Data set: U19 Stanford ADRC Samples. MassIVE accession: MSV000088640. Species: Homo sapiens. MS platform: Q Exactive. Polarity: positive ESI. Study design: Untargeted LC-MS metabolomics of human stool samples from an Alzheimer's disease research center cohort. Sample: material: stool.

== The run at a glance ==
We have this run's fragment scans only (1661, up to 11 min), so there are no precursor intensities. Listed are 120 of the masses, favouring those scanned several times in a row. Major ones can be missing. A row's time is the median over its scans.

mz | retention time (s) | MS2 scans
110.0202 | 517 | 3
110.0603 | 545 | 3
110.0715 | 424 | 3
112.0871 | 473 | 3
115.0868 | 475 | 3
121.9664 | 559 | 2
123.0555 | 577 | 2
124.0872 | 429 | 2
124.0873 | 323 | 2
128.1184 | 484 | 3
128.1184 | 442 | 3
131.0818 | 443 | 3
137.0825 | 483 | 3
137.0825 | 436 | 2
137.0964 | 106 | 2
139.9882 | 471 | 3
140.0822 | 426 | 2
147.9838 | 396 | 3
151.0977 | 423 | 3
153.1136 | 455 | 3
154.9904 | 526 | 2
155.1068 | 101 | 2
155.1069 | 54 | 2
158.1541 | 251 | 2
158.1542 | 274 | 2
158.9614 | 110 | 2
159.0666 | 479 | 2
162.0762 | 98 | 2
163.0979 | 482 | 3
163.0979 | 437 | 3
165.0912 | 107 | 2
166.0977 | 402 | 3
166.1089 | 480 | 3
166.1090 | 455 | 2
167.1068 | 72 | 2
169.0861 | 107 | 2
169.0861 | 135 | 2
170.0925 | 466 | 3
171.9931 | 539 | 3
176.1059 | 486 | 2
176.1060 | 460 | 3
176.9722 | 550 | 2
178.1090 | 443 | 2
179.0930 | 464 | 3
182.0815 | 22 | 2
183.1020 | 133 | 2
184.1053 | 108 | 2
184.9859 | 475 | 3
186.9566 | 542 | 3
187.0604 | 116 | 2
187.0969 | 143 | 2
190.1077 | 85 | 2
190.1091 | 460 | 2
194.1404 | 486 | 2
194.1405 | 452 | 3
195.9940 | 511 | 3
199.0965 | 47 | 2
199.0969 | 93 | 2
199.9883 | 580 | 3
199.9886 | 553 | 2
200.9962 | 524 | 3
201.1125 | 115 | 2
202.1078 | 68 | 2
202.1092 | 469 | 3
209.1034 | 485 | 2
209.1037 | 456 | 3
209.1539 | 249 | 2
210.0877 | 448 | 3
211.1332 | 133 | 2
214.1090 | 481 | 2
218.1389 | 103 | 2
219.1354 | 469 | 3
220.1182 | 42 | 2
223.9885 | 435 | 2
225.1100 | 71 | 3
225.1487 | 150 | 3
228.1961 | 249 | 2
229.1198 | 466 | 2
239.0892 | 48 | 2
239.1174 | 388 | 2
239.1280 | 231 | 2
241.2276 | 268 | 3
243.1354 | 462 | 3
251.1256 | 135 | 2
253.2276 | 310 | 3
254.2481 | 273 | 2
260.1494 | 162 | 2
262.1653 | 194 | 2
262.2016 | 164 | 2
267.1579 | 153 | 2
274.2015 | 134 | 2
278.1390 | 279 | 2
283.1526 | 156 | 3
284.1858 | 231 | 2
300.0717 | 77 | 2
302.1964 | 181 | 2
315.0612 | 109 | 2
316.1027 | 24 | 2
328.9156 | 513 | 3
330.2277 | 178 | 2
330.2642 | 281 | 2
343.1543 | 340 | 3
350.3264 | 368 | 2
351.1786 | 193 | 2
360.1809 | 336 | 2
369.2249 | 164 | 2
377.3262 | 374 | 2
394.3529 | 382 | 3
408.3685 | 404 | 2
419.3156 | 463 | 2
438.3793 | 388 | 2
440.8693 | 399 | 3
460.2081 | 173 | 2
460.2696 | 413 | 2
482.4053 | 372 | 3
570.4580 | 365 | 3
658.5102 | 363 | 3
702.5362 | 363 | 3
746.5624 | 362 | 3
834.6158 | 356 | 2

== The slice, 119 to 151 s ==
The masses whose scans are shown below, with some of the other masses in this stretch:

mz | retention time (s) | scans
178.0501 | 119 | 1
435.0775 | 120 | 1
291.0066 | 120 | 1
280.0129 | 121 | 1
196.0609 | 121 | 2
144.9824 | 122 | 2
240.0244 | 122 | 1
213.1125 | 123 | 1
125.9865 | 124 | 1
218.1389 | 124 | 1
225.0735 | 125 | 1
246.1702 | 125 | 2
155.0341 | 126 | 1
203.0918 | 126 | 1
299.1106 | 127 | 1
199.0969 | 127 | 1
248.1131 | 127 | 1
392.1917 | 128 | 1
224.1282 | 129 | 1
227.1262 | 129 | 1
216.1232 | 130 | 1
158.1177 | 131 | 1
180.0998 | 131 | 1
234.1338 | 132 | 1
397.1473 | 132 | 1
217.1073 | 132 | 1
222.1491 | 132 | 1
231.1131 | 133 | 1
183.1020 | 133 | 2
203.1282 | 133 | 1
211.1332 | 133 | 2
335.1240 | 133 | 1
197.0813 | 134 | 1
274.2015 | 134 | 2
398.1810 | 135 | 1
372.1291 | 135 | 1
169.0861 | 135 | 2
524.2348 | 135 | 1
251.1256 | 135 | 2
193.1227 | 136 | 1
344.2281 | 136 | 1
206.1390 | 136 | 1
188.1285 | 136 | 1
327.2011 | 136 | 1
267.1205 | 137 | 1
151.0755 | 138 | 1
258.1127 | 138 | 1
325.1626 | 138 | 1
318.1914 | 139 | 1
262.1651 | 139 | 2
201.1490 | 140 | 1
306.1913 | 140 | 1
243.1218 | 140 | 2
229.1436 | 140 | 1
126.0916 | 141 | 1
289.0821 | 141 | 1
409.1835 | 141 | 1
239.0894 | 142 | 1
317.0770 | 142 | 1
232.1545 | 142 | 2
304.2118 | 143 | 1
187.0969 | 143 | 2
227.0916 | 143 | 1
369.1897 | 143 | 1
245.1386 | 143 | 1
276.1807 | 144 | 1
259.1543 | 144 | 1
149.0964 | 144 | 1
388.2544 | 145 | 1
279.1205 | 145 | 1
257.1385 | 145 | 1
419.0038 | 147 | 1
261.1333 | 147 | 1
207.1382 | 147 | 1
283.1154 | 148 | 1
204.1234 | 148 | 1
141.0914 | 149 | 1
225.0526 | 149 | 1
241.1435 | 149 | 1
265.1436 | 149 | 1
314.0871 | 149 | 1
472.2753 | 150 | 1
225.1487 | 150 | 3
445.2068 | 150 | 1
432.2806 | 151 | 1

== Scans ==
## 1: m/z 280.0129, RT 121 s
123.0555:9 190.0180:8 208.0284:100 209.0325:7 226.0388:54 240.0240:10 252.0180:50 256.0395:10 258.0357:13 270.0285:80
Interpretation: Losses from the precursor: CO to 252.0180. No formula scored well. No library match.

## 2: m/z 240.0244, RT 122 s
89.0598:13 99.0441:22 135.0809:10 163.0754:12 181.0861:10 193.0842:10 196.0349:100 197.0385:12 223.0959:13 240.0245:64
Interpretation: Losses from the precursor: CO2 to 196.0349. No formula scored well. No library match.

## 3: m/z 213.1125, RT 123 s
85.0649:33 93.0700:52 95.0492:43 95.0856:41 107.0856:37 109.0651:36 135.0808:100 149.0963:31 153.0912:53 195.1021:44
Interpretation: The ion is C11H17O4+. A better scan would help confirm this.
Assigned peaks: m/z 85.0649 C5H9O+ | m/z 93.0700 C7H9+ | m/z 95.0492 C6H7O+ | m/z 95.0856 C7H11+ | m/z 107.0856 C8H11+ | m/z 109.0651 C7H9O+ | m/z 135.0808 C9H11O+ (C2H6O3 lost) | m/z 149.0963 C10H13O+ (CH2O2 + H2O lost) | m/z 153.0912 C9H13O2+ (C2H4O2 lost) | m/z 195.1021 C11H15O3+ (H2O lost)

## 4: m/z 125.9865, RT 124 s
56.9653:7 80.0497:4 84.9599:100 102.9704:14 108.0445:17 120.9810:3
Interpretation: Likely calcium adduct ion: CaC3H4NO2+.

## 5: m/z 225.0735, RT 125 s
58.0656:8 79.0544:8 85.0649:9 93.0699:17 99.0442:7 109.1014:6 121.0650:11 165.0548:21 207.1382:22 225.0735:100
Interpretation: Ion C9H14NaO5+, likely [M+Na]+ of C9H14O5; structure open.
Assigned peaks: m/z 79.0544 C6H7+ | m/z 85.0649 C5H9O+ | m/z 93.0699 C7H9+ | m/z 99.0442 C5H7O2+ | m/z 121.0650 C8H9O+ | m/z 165.0548 C9H9O3+ | m/z 225.0735 C9H14NaO5+ precursor

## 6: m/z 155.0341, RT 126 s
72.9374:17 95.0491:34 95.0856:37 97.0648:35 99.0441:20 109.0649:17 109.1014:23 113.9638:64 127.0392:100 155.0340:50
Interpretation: The ion is C7H7O4+.

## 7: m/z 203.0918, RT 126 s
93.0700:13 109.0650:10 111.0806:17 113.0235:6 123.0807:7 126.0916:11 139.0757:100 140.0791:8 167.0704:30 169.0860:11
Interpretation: Comes out with scan 5, and together they fit one molecule, C9H14O5, as [M+Na]+ there and [M+H]+ here. So this ion is probably C9H15O5+.
Assigned peaks: m/z 93.0700 C7H9+ | m/z 109.0650 C7H9O+ (C2H6O4 lost) | m/z 111.0806 C7H11O+ (C2H4O4 lost) | m/z 113.0235 C5H5O3+ (C4H10O2 lost) | m/z 123.0807 C8H11O+ (CH4O4 lost) | m/z 139.0757 C8H11O2+ (CH2O2 + H2O lost) | m/z 167.0704 C9H11O3+ (2 H2O lost)

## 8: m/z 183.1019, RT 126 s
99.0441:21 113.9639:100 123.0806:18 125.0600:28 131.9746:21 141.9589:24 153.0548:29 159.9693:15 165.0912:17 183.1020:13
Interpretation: Ion C10H15O3+, likely [M+H]+ of C10H14O3; structure open. Much of the strong signal is not assigned to this ion.

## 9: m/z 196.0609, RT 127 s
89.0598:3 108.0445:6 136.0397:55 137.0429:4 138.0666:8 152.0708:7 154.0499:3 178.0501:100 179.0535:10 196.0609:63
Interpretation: [M+H]+, C9H9NO4, CC(=O)Nc1ccc(O)c(C(=O)O)c1, N-Acetyl Mesalazine [level 2]. Compound class: Benzenoids > Benzene and substituted derivatives.
Assigned peaks: m/z 108.0445 C6H6NO+ (C3H4O3 lost) | m/z 136.0397 C7H6NO2+ (C2H4O2 lost) | m/z 152.0708 C8H10NO2+ (CO2 lost) | m/z 154.0499 C7H8NO3+ (C2H2O lost) | m/z 178.0501 C9H8NO3+ (H2O lost) | m/z 196.0609 C9H10NO4+ precursor

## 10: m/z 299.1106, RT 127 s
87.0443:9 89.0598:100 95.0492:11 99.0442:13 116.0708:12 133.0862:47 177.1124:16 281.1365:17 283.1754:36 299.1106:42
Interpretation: Tentative composition C12H20NaO7+. This ion alone may not settle the call.
Assigned peaks: m/z 87.0443 C4H7O2+ | m/z 89.0598 C4H9O2+ | m/z 95.0492 C6H7O+ | m/z 99.0442 C5H7O2+ | m/z 133.0862 C6H13O3+ | m/z 177.1124 C8H17O4+ | m/z 299.1106 C12H20NaO7+ precursor

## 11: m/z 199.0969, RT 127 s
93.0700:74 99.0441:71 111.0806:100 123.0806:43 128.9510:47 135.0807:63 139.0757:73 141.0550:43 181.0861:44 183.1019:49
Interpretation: The ion is C10H15O4+.
Assigned peaks: m/z 93.0700 C7H9+ | m/z 99.0441 C5H7O2+ | m/z 111.0806 C7H11O+ (C3H4O3 lost) | m/z 123.0806 C8H11O+ (C2H4O3 lost) | m/z 135.0807 C9H11O+ (CH2O2 + H2O lost) | m/z 139.0757 C8H11O2+ (C2H4O2 lost) | m/z 141.0550 C7H9O3+ (C3H6O lost) | m/z 181.0861 C10H13O3+ (H2O lost)

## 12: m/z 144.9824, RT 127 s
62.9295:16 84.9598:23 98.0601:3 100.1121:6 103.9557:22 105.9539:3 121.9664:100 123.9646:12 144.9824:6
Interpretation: Likely inorganic or metal-containing ion.

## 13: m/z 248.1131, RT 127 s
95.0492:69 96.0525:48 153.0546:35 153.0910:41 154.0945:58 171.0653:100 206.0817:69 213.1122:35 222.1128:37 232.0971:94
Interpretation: Ion C10H18NO6+, likely [M+NH4]+ of C10H14O6; structure open.

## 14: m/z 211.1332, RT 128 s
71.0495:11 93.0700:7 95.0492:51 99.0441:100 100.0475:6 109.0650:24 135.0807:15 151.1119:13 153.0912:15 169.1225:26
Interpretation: The ion is C12H19O3+.
Assigned peaks: m/z 71.0495 C4H7O+ | m/z 93.0700 C7H9+ | m/z 95.0492 C6H7O+ | m/z 99.0441 C5H7O2+ | m/z 109.0650 C7H9O+ | m/z 135.0807 C9H11O+ (C3H8O2 lost) | m/z 151.1119 C10H15O+ (C2H4O2 lost) | m/z 153.0912 C9H13O2+ (C3H6O lost) | m/z 169.1225 C10H17O2+ (C2H2O lost)

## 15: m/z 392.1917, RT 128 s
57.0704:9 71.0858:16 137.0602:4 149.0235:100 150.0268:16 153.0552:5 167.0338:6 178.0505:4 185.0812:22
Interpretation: Tentative composition C17H30NO9+.
Assigned peaks: m/z 57.0704 C4H9+ | m/z 71.0858 C5H11+ | m/z 137.0602 C8H9O2+ | m/z 149.0235 C8H5O3+ | m/z 153.0552 C8H9O3+ | m/z 167.0338 C8H7O4+ | m/z 185.0812 C9H13O4+

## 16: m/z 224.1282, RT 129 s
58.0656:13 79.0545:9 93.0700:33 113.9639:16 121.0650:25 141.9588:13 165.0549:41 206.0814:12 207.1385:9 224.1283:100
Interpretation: The ion is C12H18NO3+.
Assigned peaks: m/z 58.0656 C3H8N+ | m/z 79.0545 C6H7+ | m/z 93.0700 C7H9+ | m/z 121.0650 C8H9O+ | m/z 165.0549 C9H9O3+ (C3H9N lost) | m/z 224.1283 C12H18NO3+ precursor

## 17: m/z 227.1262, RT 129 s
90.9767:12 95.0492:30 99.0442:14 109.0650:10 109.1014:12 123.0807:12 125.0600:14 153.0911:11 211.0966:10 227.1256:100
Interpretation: Tentative composition C10H20NaO4+. The call may need more than this one scan.
Assigned peaks: m/z 95.0492 C6H7O+ | m/z 99.0442 C5H7O2+ | m/z 109.0650 C7H9O+ | m/z 109.1014 C8H13+ | m/z 123.0807 C8H11O+ | m/z 125.0600 C7H9O2+ | m/z 153.0911 C9H13O2+ | m/z 227.1256 C10H20NaO4+ precursor

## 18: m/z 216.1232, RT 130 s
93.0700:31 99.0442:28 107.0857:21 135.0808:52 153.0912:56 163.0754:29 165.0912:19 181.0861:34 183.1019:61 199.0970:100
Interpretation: The ion is C10H18NO4+.
Assigned peaks: m/z 93.0700 C7H9+ | m/z 99.0442 C5H7O2+ | m/z 107.0857 C8H11+ | m/z 135.0808 C9H11O+ | m/z 153.0912 C9H13O2+ (CH5NO2 lost) | m/z 163.0754 C10H11O2+ (2 H2O + NH3 lost) | m/z 181.0861 C10H13O3+ (H2O + NH3 lost) | m/z 199.0970 C10H15O4+ (NH3 lost)

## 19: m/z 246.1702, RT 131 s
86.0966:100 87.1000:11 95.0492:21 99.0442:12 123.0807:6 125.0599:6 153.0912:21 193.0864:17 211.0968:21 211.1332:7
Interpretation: The ion is C12H24NO4+.
Assigned peaks: m/z 95.0492 C6H7O+ | m/z 99.0442 C5H7O2+ | m/z 123.0807 C8H11O+ | m/z 125.0599 C7H9O2+ | m/z 153.0912 C9H13O2+ | m/z 211.1332 C12H19O3+ (H2O + NH3 lost)

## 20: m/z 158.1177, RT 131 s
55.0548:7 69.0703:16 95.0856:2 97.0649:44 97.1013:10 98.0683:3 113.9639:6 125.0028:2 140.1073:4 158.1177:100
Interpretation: The ion is C8H16NO2+.
Assigned peaks: m/z 55.0548 C4H7+ | m/z 69.0703 C5H9+ (C3H7NO2 lost) | m/z 95.0856 C7H11+ (CH5NO2 lost) | m/z 97.0649 C6H9O+ (C2H7NO lost) | m/z 97.1013 C7H13+ (CH3NO2 lost) | m/z 140.1073 C8H14NO+ (H2O lost) | m/z 158.1177 C8H16NO2+ precursor

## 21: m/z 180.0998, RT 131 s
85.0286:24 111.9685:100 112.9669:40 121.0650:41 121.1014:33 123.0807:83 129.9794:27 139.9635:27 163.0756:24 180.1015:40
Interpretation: The ion is C8H15NNaO2+. This ion alone may not settle the call.

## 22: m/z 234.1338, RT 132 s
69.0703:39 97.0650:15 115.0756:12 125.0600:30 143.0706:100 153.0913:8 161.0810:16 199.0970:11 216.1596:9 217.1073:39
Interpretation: Ion C10H20NO5+, likely [M+NH4]+ of C10H16O5; structure open.
Ranked candidates for C10H16O5 [M+NH4]+: COC(=O)CC(=O)CCCCCC(=O)O (in silico), p=0.10 | none of these, p=0.90
Assigned peaks: m/z 69.0703 C5H9+ | m/z 97.0650 C6H9O+ | m/z 115.0756 C6H11O2+ | m/z 125.0600 C7H9O2+ | m/z 143.0706 C7H11O3+ (C3H9NO2 lost) | m/z 153.0913 C9H13O2+ | m/z 161.0810 C7H13O4+ (C3H7NO lost) | m/z 199.0970 C10H15O4+ (H2O + NH3 lost) | m/z 217.1073 C10H17O5+ (NH3 lost)

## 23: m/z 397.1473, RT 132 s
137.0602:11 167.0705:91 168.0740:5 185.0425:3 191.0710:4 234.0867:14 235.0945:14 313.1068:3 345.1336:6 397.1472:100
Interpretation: Tentatively Dihydrosyringin, COc1cc(CCCO)cc(OC)c1OC1OC(CO)C(O)C(O)C1O or a related isomer (C17H26O9, [M+Na]+).
Ranked candidates for C17H26O9 [M+Na]+: Dihydrosyringin, COc1cc(CCCO)cc(OC)c1OC1OC(CO)C(O)C(O)C1O, p=0.41 | none of these, p=0.59
Assigned peaks: m/z 137.0602 C8H9O2+ | m/z 167.0705 C9H11O3+ | m/z 191.0710 C11H11O3+ | m/z 234.0867 C11H15NaO4+• | m/z 235.0945 C11H16NaO4+ | m/z 397.1472 C17H26NaO9+ precursor

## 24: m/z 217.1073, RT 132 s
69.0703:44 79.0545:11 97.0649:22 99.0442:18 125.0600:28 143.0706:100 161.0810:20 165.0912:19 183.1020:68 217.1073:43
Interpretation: Comes out with scan 22, and the two masses fit one molecule, C10H16O5, as [M+NH4]+ there and [M+H]+ here. The ion is then C10H17O5+.
Assigned peaks: m/z 69.0703 C5H9+ | m/z 79.0545 C6H7+ | m/z 97.0649 C6H9O+ | m/z 99.0442 C5H7O2+ | m/z 125.0600 C7H9O2+ (C3H8O3 lost) | m/z 143.0706 C7H11O3+ (C3H6O2 lost) | m/z 161.0810 C7H13O4+ (C3H4O lost) | m/z 217.1073 C10H17O5+ precursor

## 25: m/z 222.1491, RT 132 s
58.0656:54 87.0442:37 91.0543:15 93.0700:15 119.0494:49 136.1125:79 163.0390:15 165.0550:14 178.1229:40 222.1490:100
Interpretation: The ion is C13H20NO2+.
Assigned peaks: m/z 58.0656 C3H8N+ | m/z 87.0442 C4H7O2+ | m/z 91.0543 C7H7+ | m/z 93.0700 C7H9+ | m/z 119.0494 C8H7O+ | m/z 136.1125 C9H14N+ (C4H6O2 lost) | m/z 178.1229 C11H16NO+ (C2H4O lost) | m/z 222.1490 C13H20NO2+ precursor

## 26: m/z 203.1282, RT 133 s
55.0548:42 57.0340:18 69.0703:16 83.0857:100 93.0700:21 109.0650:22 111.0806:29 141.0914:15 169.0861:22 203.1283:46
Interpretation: The ion is C10H19O4+.
Assigned peaks: m/z 55.0548 C4H7+ | m/z 57.0340 C3H5O+ | m/z 69.0703 C5H9+ | m/z 83.0857 C6H11+ | m/z 93.0700 C7H9+ | m/z 109.0650 C7H9O+ | m/z 111.0806 C7H11O+ (C3H8O3 lost) | m/z 141.0914 C8H13O2+ (C2H6O2 lost) | m/z 169.0861 C9H13O3+ | m/z 203.1283 C10H19O4+ precursor

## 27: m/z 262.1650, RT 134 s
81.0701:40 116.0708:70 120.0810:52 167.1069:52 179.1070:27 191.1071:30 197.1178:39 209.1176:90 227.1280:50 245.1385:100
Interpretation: The ion is C12H24NO5+.
Assigned peaks: m/z 81.0701 C6H9+ | m/z 167.1069 C10H15O2+ | m/z 179.1070 C11H15O2+ | m/z 191.1071 C12H15O2+ | m/z 197.1178 C11H17O3+ | m/z 209.1176 C12H17O3+ (2 H2O + NH3 lost) | m/z 227.1280 C12H19O4+ (H2O + NH3 lost) | m/z 245.1385 C12H21O5+ (NH3 lost)

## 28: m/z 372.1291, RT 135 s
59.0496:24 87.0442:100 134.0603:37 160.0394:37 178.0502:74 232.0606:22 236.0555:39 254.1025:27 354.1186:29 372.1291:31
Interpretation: Ion C16H22NO9+, likely [M+H]+ of C16H21NO9; structure open.
Assigned peaks: m/z 59.0496 C3H7O+ | m/z 87.0442 C4H7O2+ | m/z 134.0603 C8H8NO+ | m/z 160.0394 C9H6NO2+ | m/z 178.0502 C9H8NO3+ | m/z 236.0555 C11H10NO5+ | m/z 254.1025 C12H16NO5+ | m/z 354.1186 C16H20NO8+ (H2O lost) | m/z 372.1291 C16H22NO9+ precursor

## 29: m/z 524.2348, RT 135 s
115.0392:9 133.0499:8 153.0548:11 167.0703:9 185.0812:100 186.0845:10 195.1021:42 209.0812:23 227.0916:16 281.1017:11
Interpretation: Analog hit: 2-[(3,4,5-trihydroxyoxan-2-yl)oxymethyl]-6-(3,4,5-trimethoxyphenoxy)oxane-3,4,5-triol | COc1cc(OC2OC(COC3OCC(O)C(O)C3O)C(O)C(O)C2O)cc(OC)c1OC | [M+NH4]+ | delta +28.0313 | +C2H4. Formula C22H34O13, [M+NH4]+. The scaffold is a hypothesis.
Assigned peaks: m/z 115.0392 C5H7O3+ | m/z 133.0499 C5H9O4+ | m/z 153.0548 C8H9O3+ | m/z 167.0703 C9H11O3+ | m/z 185.0812 C9H13O4+ | m/z 195.1021 C11H15O3+ | m/z 209.0812 C11H13O4+ | m/z 227.0916 C11H15O5+ | m/z 281.1017 C14H17O6+

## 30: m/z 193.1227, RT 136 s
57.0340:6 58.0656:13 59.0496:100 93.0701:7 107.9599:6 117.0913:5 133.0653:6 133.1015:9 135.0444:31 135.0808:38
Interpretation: The ion is C12H17O2+.
Assigned peaks: m/z 57.0340 C3H5O+ | m/z 59.0496 C3H7O+ | m/z 93.0701 C7H9+ | m/z 117.0913 C6H13O2+ (C6H4 lost) | m/z 133.0653 C9H9O+ (C3H8O lost) | m/z 133.1015 C10H13+ (C2H4O2 lost) | m/z 135.0444 C8H7O2+ (C4H10 lost) | m/z 135.0808 C9H11O+ (C3H6O lost)

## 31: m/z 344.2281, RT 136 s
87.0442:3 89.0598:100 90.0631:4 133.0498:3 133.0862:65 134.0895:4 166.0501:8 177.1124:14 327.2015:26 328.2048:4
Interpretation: C14H30O8, seen as [M+NH4]+; assigned to heptaethylene glycol, OCCOCCOCCOCCOCCOCCOCCO. Likely class: Organooxygen compounds.
Ranked candidates for C14H30O8 [M+NH4]+: heptaethylene glycol, OCCOCCOCCOCCOCCOCCOCCO, p=0.96 | none of these, p=0.04
Assigned peaks: m/z 89.0598 C4H9O2+ (*CCOCCO) | m/z 133.0862 C6H13O3+ (*CCOCCOCCO) | m/z 177.1124 C8H17O4+ (*CCOCCOCCOCCO) | m/z 327.2015 C14H31O8+ (NH3 lost)

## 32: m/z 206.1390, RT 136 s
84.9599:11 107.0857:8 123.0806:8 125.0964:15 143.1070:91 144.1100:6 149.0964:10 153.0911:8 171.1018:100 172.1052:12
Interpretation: Ion C9H20NO4+, likely [M+NH4]+ of C9H16O4; structure open.
Assigned peaks: m/z 107.0857 C8H11+ | m/z 123.0806 C8H11O+ | m/z 125.0964 C8H13O+ | m/z 143.1070 C8H15O2+ (CH5NO2 lost) | m/z 153.0911 C9H13O2+ (2 H2O + NH3 lost) | m/z 171.1018 C9H15O3+ (H2O + NH3 lost)

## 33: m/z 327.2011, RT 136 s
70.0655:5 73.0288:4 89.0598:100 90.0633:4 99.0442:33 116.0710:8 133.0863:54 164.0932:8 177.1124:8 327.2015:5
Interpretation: Appears at about the same time as scan 31, and the two masses fit one molecule, C14H30O8, as [M+NH4]+ there and [M+H]+ here. C14H30O8, seen as [M+H]+; assigned to heptaethylene glycol, OCCOCCOCCOCCOCCOCCOCCO. Likely class: Organooxygen compounds.
Ranked candidates for C14H30O8 [M+H]+: heptaethylene glycol, OCCOCCOCCOCCOCCOCCOCCO, p=0.96 | none of these, p=0.04
Assigned peaks: m/z 89.0598 C4H9O2+ (*CCOCCO) | m/z 99.0442 C5H7O2+ | m/z 133.0863 C6H13O3+ (*CCOCCOCCO) | m/z 177.1124 C8H17O4+ (*CCOCCOCCOCCO) | m/z 327.2015 C14H31O8+ precursor

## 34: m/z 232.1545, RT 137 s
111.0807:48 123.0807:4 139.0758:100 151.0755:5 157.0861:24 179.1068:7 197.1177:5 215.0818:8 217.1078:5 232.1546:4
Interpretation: Ion C11H22NO4+, likely [M+NH4]+ of C11H18O4; structure open.
Assigned peaks: m/z 111.0807 C7H11O+ | m/z 123.0807 C8H11O+ | m/z 139.0758 C8H11O2+ | m/z 151.0755 C9H11O2+ | m/z 157.0861 C8H13O3+ (C3H9NO lost) | m/z 179.1068 C11H15O2+ (2 H2O + NH3 lost) | m/z 197.1177 C11H17O3+ (H2O + NH3 lost) | m/z 232.1546 C11H22NO4+ precursor

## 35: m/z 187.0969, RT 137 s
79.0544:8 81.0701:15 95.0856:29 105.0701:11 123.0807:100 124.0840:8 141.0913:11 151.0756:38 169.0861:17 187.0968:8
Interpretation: Ion C9H15O4+, likely [M+H]+ of C9H14O4; structure open.
Assigned peaks: m/z 79.0544 C6H7+ | m/z 81.0701 C6H9+ | m/z 95.0856 C7H11+ (C2H4O4 lost) | m/z 105.0701 C8H9+ | m/z 123.0807 C8H11O+ (CH2O2 + H2O lost) | m/z 141.0913 C8H13O2+ (CH2O2 lost) | m/z 151.0756 C9H11O2+ (2 H2O lost) | m/z 169.0861 C9H13O3+ (H2O lost) | m/z 187.0968 C9H15O4+ precursor

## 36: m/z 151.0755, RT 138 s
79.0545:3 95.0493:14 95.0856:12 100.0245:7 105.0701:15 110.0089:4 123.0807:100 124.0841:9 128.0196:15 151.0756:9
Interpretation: The ion is C9H11O2+.
Assigned peaks: m/z 95.0493 C6H7O+ (C3H4O lost) | m/z 95.0856 C7H11+ (C2O2 lost) | m/z 105.0701 C8H9+ (CH2O2 lost) | m/z 123.0807 C8H11O+ (CO lost) | m/z 151.0756 C9H11O2+ precursor

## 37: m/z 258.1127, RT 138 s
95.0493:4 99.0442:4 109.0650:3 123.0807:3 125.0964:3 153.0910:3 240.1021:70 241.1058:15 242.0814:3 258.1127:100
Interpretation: Ion C15H16NO3+, likely [M+H]+ of C15H15NO3; structure open.
Assigned peaks: m/z 95.0493 C6H7O+ | m/z 99.0442 C5H7O2+ | m/z 109.0650 C7H9O+ | m/z 123.0807 C8H11O+ | m/z 240.1021 C15H14NO2+ (H2O lost) | m/z 258.1127 C15H16NO3+ precursor

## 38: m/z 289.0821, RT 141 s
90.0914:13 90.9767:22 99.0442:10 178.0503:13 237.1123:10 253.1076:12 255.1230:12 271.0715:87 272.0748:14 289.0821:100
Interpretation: Ion C14H13N2O5+, likely [M+H]+ of C14H12N2O5; structure open.
Ranked candidates for C14H12N2O5 [M+H]+: 4-(4-methoxyanilino)-3-nitrobenzoic acid, COc1ccc(Nc2ccc(C(=O)O)cc2[N+](=O)[O-])cc1, p=0.10 | 4-[(3-methoxyphenyl)amino]-3-nitrobenzoic acid, COc1cccc(Nc2ccc(C(=O)O)cc2[N+](=O)[O-])c1, p=0.06 | 2-(4-methoxyanilino)-5-nitrobenzoic acid, COc1ccc(Nc2ccc([N+](=O)[O-])cc2C(=O)O)cc1, p=0.03 | none of these, p=0.81
Assigned peaks: m/z 99.0442 C5H7O2+ | m/z 178.0503 C9H8NO3+ | m/z 271.0715 C14H11N2O4+ (H2O lost) | m/z 289.0821 C14H13N2O5+ precursor

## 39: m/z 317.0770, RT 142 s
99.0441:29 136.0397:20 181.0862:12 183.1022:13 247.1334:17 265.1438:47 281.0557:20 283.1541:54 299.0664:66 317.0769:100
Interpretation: Losses from the precursor: H2O to 299.0664, 2 H2O to 281.0557. Low-mass fragments fit 99.0441 C5H7O2+. No formula scored well. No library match.

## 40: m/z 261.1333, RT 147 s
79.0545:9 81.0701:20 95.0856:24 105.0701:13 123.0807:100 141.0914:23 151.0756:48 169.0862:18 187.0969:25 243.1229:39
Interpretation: Ion C12H21O6+, likely [M+H]+ of C12H20O6; structure open.
Assigned peaks: m/z 79.0545 C6H7+ | m/z 81.0701 C6H9+ | m/z 95.0856 C7H11+ | m/z 105.0701 C8H9+ | m/z 123.0807 C8H11O+ | m/z 141.0914 C8H13O2+ | m/z 151.0756 C9H11O2+ | m/z 169.0862 C9H13O3+ (C3H8O3 lost) | m/z 187.0969 C9H15O4+ (C3H6O2 lost) | m/z 243.1229 C12H19O5+ (H2O lost)

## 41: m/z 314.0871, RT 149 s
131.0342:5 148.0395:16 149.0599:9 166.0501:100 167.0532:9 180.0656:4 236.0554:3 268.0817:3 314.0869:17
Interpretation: Ion C13H16NO8+, likely [M+H]+ of C13H15NO8; structure open.
Assigned peaks: m/z 131.0342 C5H7O4+ | m/z 148.0395 C8H6NO2+ | m/z 149.0599 C9H9O2+ | m/z 166.0501 C8H8NO3+ | m/z 180.0656 C9H10NO3+ | m/z 314.0869 C13H16NO8+ precursor

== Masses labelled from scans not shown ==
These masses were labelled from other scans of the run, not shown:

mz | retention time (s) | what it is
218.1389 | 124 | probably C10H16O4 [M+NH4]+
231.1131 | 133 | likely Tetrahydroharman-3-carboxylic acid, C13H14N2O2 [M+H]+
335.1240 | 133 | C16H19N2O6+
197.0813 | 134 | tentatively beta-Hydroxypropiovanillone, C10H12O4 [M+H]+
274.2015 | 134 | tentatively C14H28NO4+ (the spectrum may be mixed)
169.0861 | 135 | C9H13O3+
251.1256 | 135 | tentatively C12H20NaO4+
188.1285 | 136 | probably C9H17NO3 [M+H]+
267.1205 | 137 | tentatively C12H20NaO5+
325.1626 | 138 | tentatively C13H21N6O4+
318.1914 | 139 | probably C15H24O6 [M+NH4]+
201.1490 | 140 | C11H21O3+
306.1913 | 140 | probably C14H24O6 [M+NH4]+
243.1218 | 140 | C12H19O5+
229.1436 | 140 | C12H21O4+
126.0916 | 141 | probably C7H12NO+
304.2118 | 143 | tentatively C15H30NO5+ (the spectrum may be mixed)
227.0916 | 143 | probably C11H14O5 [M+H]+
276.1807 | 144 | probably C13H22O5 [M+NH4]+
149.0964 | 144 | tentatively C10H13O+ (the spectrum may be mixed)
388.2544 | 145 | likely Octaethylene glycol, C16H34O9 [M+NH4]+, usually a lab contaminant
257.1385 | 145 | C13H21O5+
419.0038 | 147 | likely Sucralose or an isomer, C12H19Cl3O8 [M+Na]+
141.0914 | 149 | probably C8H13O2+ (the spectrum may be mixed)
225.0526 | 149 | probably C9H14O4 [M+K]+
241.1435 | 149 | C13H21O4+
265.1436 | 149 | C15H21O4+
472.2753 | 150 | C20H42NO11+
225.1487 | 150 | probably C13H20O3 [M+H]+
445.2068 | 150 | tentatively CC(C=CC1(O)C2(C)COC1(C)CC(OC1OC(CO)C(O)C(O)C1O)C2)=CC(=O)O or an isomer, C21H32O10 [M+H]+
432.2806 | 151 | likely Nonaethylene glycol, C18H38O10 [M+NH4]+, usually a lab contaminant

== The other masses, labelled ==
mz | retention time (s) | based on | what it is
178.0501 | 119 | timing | probably [M+H-H2O]+ of the molecule that gives 196.0609 (putatively N-Acetyl Mesalazine)
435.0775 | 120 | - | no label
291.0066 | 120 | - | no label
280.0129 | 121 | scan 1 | no label
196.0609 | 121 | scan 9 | putatively N-Acetyl Mesalazine, C9H9NO4 [M+H]+
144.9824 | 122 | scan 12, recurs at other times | probably an inorganic or metal-containing ion (perhaps background, or a peak's tail)
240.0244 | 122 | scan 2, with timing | probably [M+2Na-H]+ of the molecule that gives 196.0609 (putatively N-Acetyl Mesalazine)
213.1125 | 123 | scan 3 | probably C11H17O4+
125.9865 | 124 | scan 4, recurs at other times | probably a calcium adduct ion (perhaps background, or a peak's tail)
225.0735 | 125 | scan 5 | probably C9H14O5 [M+Na]+
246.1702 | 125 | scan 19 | C12H24NO4+
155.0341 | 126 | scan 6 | probably C7H7O4+
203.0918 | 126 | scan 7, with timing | probably [M+H]+ of the molecule that gives 225.0735 (C9H14O5)
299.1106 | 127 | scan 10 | tentatively C12H20NaO7+
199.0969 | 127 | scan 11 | C10H15O4+
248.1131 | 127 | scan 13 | probably C10H14O6 [M+NH4]+
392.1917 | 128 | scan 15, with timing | probably [M+NH4]+ of the molecule that gives 397.1473 (tentatively Dihydrosyringin or an isomer)
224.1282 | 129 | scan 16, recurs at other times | C12H18NO3+ (perhaps background, or a peak's tail)
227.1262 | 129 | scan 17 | tentatively C10H20NaO4+
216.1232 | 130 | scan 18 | C10H18NO4+
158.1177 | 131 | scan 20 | C8H16NO2+
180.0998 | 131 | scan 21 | probably C8H15NNaO2+
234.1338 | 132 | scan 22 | probably C10H16O5 [M+NH4]+
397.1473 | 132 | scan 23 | tentatively Dihydrosyringin or an isomer, C17H26O9 [M+Na]+
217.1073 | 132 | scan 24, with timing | probably [M+H]+ of the molecule that gives 234.1338 (C10H16O5)
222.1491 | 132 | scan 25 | C13H20NO2+
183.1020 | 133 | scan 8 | probably C10H14O3 [M+H]+ (the spectrum may be mixed)
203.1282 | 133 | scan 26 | C10H19O4+
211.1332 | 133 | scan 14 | C12H19O3+
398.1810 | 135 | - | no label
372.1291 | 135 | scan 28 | probably C16H21NO9 [M+H]+
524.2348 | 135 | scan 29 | probably C22H34O13 [M+NH4]+
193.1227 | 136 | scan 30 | C12H17O2+
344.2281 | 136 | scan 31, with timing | probably [M+NH4]+ of the molecule that gives 327.2011 (heptaethylene glycol), usually a lab contaminant
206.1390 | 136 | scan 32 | probably C9H16O4 [M+NH4]+
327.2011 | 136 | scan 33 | heptaethylene glycol, C14H30O8 [M+H]+, usually a lab contaminant
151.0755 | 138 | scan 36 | C9H11O2+
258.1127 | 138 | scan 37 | probably C15H15NO3 [M+H]+
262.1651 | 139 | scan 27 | C12H24NO5+
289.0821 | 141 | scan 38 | probably C14H12N2O5 [M+H]+
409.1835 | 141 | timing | probably [M+K]+ of the molecule that gives 388.2544 (likely Octaethylene glycol), usually a lab contaminant
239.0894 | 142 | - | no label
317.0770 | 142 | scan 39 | no label
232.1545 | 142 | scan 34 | probably C11H18O4 [M+NH4]+
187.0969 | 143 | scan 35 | probably C9H14O4 [M+H]+
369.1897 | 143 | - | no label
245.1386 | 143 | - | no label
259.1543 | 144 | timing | probably [M+H]+ of the molecule that gives 276.1807 (C13H22O5)
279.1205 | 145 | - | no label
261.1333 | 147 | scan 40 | probably C12H20O6 [M+H]+
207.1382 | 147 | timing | probably [M+H-H2O]+ of the molecule that gives 225.1487 (C13H20O3)
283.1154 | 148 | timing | probably [M+Na]+ of the molecule that gives 261.1333 (C12H20O6)
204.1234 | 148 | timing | probably [M+NH4]+ of the molecule that gives 225.0526 (C9H14O4)
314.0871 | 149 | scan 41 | probably C13H15NO8 [M+H]+

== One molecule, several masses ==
- At 121 s, 3 masses probably come from one molecule, putatively N-Acetyl Mesalazine (C9H9NO4): 196.0609 [M+H]+, 178.0501 [M+H-H2O]+ and 240.0244 [M+2Na-H]+.
- At 125 s, 2 masses probably come from one molecule, C9H14O5: 225.0735 [M+Na]+ and 203.0918 [M+H]+.
- At 132 s, 2 masses probably come from one molecule, C10H16O5: 234.1338 [M+NH4]+ and 217.1073 [M+H]+.
- At 132 s, 2 masses probably come from one molecule, tentatively Dihydrosyringin or an isomer (C17H26O9): 397.1473 [M+Na]+ and 392.1917 [M+NH4]+.
- At 136 s, 2 masses probably come from one molecule, heptaethylene glycol (C14H30O8), usually a lab contaminant: 327.2011 [M+H]+ and 344.2281 [M+NH4]+.
- At 144 s, 2 masses probably come from one molecule, C13H22O5: 276.1807 [M+NH4]+ and 259.1543 [M+H]+.
- At 145 s, 2 masses probably come from one molecule, likely Octaethylene glycol (C16H34O9), usually a lab contaminant: 388.2544 [M+NH4]+ and 409.1835 [M+K]+.
- At 147 s, 2 masses probably come from one molecule, C12H20O6: 261.1333 [M+H]+ and 283.1154 [M+Na]+.
- At 149 s, 2 masses probably come from one molecule, C9H14O4: 225.0526 [M+K]+ and 204.1234 [M+NH4]+.
- At 150 s, 2 masses probably come from one molecule, C13H20O3: 225.1487 [M+H]+ and 207.1382 [M+H-H2O]+.